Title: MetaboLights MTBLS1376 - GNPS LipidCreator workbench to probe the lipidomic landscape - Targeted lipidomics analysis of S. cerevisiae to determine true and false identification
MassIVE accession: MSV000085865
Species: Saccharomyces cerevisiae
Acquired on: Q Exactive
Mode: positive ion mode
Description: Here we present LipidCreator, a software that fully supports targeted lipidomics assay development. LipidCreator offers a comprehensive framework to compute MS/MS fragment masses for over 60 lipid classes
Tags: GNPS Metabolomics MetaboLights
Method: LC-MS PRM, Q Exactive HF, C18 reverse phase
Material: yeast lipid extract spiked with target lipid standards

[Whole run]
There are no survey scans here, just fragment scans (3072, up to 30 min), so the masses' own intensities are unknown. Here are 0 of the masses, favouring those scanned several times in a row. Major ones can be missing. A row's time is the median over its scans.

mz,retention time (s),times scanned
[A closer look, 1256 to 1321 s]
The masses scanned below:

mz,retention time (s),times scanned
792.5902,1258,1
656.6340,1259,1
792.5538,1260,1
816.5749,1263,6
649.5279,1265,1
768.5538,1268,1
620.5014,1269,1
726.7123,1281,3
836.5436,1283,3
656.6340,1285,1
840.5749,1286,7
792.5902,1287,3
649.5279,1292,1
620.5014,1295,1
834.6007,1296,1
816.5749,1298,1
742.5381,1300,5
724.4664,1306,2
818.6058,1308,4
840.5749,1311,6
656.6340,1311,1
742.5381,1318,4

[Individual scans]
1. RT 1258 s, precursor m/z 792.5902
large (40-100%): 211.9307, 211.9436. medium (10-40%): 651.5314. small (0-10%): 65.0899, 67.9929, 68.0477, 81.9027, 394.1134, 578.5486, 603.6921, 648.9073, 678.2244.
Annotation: Tentative composition C46H83NO7P+. Some main peaks are unassigned, so the spectrum may be mixed.

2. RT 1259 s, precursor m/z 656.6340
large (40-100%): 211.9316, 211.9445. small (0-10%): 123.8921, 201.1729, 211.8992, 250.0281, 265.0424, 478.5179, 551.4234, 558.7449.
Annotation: Reads as inorganic or metal-containing ion. Estimated probability 0.80.

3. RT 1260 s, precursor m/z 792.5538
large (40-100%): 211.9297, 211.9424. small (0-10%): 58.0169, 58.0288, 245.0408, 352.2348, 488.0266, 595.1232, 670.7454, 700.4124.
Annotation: Tentative composition C45H79NO8P+. Some main peaks are unassigned, so the spectrum may be mixed.

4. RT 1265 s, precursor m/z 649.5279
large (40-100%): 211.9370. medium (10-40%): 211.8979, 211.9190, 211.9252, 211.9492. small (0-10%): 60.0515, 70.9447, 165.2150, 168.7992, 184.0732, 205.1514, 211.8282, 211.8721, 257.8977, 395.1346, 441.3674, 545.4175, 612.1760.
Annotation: The ion is C35H74N2O6P+. Some main peaks are unassigned, so the spectrum may be mixed.

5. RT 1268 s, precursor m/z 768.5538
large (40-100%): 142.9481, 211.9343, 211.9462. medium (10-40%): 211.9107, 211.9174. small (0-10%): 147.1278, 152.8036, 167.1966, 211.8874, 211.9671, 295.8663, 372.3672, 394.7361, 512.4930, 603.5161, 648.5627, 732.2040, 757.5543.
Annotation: Tentative composition C43H79NO8P+. This scan alone may not settle the call. Some main peaks are unassigned, so the spectrum may be mixed.

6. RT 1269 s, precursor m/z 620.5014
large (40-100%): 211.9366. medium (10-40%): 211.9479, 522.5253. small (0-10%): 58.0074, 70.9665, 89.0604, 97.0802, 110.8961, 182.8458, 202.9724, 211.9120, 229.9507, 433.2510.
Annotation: The ion is C34H71NO6P+. Some main peaks are unassigned, so the spectrum may be mixed.

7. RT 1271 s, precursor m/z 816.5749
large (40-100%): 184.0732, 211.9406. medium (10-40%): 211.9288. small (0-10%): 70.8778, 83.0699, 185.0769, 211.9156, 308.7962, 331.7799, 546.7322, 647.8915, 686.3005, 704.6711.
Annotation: Tentative composition C44H83NO10P+. This scan alone may not settle the call. Some main peaks are unassigned, so the spectrum may be mixed.

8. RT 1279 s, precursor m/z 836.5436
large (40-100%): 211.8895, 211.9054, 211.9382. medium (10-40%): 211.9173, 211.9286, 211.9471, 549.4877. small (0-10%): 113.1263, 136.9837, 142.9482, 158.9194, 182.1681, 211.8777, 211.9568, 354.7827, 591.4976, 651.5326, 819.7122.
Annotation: Tentative composition C46H79NO10P+. This spectrum alone may not be enough to confirm it. Some main peaks are unassigned, so the spectrum may be mixed.

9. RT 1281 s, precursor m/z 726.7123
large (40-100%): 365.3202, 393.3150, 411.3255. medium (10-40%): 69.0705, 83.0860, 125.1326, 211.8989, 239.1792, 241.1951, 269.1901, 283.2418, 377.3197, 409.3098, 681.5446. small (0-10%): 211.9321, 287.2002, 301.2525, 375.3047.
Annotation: [M+NH4]+ of C49H88O2; a weak lead is CCCCCCCCCCCCCCCCCCCCC(=O)OC1CCC2(C)C(=CCC3C2CCC2(C)C(C(C)CCC(C)C(C)C)CCC32)C1 or something close to it. Estimated probability 0.50.
Annotated peaks:
  m/z 377.3197 C28H41+
  m/z 365.3202 C27H41+
  m/z 301.2525 C21H33O+
  m/z 287.2002 C19H27O2+
  m/z 283.2418 C21H31+
  m/z 269.1901 C19H25O+
  m/z 241.1951 C18H25+
  m/z 239.1792 C18H23+
  m/z 125.1326 C9H17+
  m/z 83.0860 C6H11+
  m/z 69.0705 C5H9+

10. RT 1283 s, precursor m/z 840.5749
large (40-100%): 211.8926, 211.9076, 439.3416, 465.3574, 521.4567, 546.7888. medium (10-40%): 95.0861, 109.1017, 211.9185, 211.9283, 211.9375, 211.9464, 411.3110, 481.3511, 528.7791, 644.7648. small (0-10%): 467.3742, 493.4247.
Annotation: Low-mass fragments fit 109.1017 C8H13+. No confident formula. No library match.

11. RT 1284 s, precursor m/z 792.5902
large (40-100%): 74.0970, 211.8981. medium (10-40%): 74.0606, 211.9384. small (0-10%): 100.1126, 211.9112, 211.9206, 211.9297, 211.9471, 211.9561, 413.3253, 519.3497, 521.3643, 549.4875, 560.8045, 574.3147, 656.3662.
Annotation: Likely the lipid PC 38:4 (C46H84NO8P, [M+H-H2O]+). Estimated probability 0.74.
Annotated peaks:
  m/z 74.0970 C4H12N+
  m/z 74.0606 C3H8NO+

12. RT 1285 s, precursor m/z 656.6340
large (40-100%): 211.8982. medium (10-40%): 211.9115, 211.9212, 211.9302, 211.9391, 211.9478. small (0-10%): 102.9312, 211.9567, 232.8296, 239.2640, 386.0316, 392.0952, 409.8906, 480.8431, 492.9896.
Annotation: Reads as inorganic or metal-containing ion. Estimated probability 0.80.

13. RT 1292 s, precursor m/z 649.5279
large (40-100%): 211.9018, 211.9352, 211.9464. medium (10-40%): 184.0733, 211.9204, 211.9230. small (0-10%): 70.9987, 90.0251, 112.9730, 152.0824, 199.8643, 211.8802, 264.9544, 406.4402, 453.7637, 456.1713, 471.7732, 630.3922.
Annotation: Tentative composition C35H74N2O6P+. This spectrum alone may not be enough to confirm it. Some main peaks are unassigned, so the spectrum may be mixed.

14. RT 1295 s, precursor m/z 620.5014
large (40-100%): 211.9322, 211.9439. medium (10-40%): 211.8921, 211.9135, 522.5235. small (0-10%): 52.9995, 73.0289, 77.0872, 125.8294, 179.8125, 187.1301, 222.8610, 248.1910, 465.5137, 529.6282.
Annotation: Tentative composition C34H71NO6P+. This spectrum alone may not be enough to confirm it. Some main peaks are unassigned, so the spectrum may be mixed.

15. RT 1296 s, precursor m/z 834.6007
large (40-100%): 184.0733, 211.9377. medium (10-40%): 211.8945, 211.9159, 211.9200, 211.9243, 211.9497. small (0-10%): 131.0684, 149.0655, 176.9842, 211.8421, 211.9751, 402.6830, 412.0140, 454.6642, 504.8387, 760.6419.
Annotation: Tentative composition C48H85NO8P+. Some main peaks are unassigned, so the spectrum may be mixed.

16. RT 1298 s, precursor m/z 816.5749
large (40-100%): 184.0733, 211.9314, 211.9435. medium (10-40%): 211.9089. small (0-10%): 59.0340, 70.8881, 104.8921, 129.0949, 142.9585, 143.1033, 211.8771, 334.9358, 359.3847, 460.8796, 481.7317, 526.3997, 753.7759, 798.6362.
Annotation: Tentative composition C44H83NO10P+. This spectrum alone may not be enough to confirm it. Some main peaks are unassigned, so the spectrum may be mixed.

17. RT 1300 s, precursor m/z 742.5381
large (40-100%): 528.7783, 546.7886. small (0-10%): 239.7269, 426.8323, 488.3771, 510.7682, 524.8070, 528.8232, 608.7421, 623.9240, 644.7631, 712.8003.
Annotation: Tentative composition C41H77NO8P+. This spectrum alone may not be enough to confirm it. Some main peaks are unassigned, so the spectrum may be mixed.

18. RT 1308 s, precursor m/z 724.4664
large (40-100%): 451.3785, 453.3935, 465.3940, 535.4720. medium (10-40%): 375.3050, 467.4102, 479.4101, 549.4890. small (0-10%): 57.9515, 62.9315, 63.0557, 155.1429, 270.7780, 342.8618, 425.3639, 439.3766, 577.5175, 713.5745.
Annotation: Candidate ion formulas, none certain: C36H70NO11S+, score 0.31. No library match.

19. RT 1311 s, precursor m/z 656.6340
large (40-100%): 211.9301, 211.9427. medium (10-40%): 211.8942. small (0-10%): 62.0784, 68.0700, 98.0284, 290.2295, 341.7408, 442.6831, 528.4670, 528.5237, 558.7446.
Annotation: Reads as inorganic or metal-containing ion. Estimated probability 0.80.

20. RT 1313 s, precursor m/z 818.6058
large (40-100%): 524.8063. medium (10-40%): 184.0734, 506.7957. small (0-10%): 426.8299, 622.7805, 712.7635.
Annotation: Tentative composition C48H85NO7P+. This scan alone may not settle the call. Some main peaks are unassigned, so the spectrum may be mixed.

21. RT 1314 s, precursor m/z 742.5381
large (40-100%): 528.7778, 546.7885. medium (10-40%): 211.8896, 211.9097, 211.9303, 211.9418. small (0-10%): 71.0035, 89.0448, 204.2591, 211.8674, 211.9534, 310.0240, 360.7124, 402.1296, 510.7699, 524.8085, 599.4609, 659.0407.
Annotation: Tentative composition C41H77NO8P+. This spectrum alone may not be enough to confirm it. Some main peaks are unassigned, so the spectrum may be mixed.

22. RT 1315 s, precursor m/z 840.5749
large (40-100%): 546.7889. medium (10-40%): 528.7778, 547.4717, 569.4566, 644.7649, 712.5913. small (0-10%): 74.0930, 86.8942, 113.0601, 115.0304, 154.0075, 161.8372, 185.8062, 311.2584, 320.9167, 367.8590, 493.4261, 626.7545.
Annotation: Tentative composition C46H83NO10P+. This scan alone may not settle the call. Some main peaks are unassigned, so the spectrum may be mixed.

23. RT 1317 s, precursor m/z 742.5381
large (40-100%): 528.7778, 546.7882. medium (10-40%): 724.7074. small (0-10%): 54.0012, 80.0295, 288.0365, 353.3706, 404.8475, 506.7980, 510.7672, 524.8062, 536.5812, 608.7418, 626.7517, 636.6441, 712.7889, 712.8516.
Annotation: Tentative composition C41H77NO8P+. This spectrum alone may not be enough to confirm it. Some main peaks are unassigned, so the spectrum may be mixed.

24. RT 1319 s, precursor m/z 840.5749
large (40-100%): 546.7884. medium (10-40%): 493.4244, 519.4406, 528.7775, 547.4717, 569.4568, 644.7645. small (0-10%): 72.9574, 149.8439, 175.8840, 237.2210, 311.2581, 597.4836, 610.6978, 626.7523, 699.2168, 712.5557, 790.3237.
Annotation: Tentative composition C46H83NO10P+. This scan alone may not settle the call. Some main peaks are unassigned, so the spectrum may be mixed.

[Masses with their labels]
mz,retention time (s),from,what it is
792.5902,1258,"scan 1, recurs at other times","tentatively C46H83NO7P+ (the spectrum may be mixed) (perhaps background, or a peak's tail)"
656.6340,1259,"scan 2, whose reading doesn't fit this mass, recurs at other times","no label (perhaps background, or a peak's tail)"
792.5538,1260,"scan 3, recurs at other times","tentatively C45H79NO8P+ (the spectrum may be mixed) (perhaps background, or a peak's tail)"
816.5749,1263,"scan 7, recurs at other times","tentatively C44H83NO10P+ (the spectrum may be mixed) (perhaps background, or a peak's tail)"
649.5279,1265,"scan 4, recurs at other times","probably C35H74N2O6P+ (the spectrum may be mixed) (perhaps background, or a peak's tail)"
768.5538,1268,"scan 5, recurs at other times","tentatively C43H79NO8P+ (the spectrum may be mixed) (perhaps background, or a peak's tail)"
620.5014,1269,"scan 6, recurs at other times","probably C34H71NO6P+ (the spectrum may be mixed) (perhaps background, or a peak's tail)"
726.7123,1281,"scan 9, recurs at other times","tentatively CCCCCCCCCCCCCCCCCCCCC(=O)OC1CCC2(C)C(=CCC3C2CCC2(C)C(C(C)CCC(C)C(C)C)CCC32)C1 or an isomer, C49H88O2 [M+NH4]+ (perhaps background, or a peak's tail)"
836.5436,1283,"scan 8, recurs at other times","tentatively C46H79NO10P+ (the spectrum may be mixed) (perhaps background, or a peak's tail)"
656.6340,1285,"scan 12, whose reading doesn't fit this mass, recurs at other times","no label (perhaps background, or a peak's tail)"
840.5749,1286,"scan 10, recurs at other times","no label (perhaps background, or a peak's tail)"
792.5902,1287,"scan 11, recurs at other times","likely PC 38:4, C46H84NO8P [M+H-H2O]+ (perhaps background, or a peak's tail)"
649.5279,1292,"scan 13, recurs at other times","tentatively C35H74N2O6P+ (the spectrum may be mixed) (perhaps background, or a peak's tail)"
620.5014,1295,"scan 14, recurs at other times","tentatively C34H71NO6P+ (the spectrum may be mixed) (perhaps background, or a peak's tail)"
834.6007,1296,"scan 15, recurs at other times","tentatively C48H85NO8P+ (the spectrum may be mixed) (perhaps background, or a peak's tail)"
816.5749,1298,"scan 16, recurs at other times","tentatively C44H83NO10P+ (the spectrum may be mixed) (perhaps background, or a peak's tail)"
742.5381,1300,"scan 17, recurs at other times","tentatively C41H77NO8P+ (the spectrum may be mixed) (perhaps background, or a peak's tail)"
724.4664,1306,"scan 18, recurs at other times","no label (perhaps background, or a peak's tail)"
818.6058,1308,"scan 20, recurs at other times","tentatively C48H85NO7P+ (the spectrum may be mixed) (perhaps background, or a peak's tail)"
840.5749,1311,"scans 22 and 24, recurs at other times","tentatively C46H83NO10P+ (the spectrum may be mixed) (perhaps background, or a peak's tail)"
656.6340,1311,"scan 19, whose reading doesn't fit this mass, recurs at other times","no label (perhaps background, or a peak's tail)"
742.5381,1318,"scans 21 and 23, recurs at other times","tentatively C41H77NO8P+ (the spectrum may be mixed) (perhaps background, or a peak's tail)"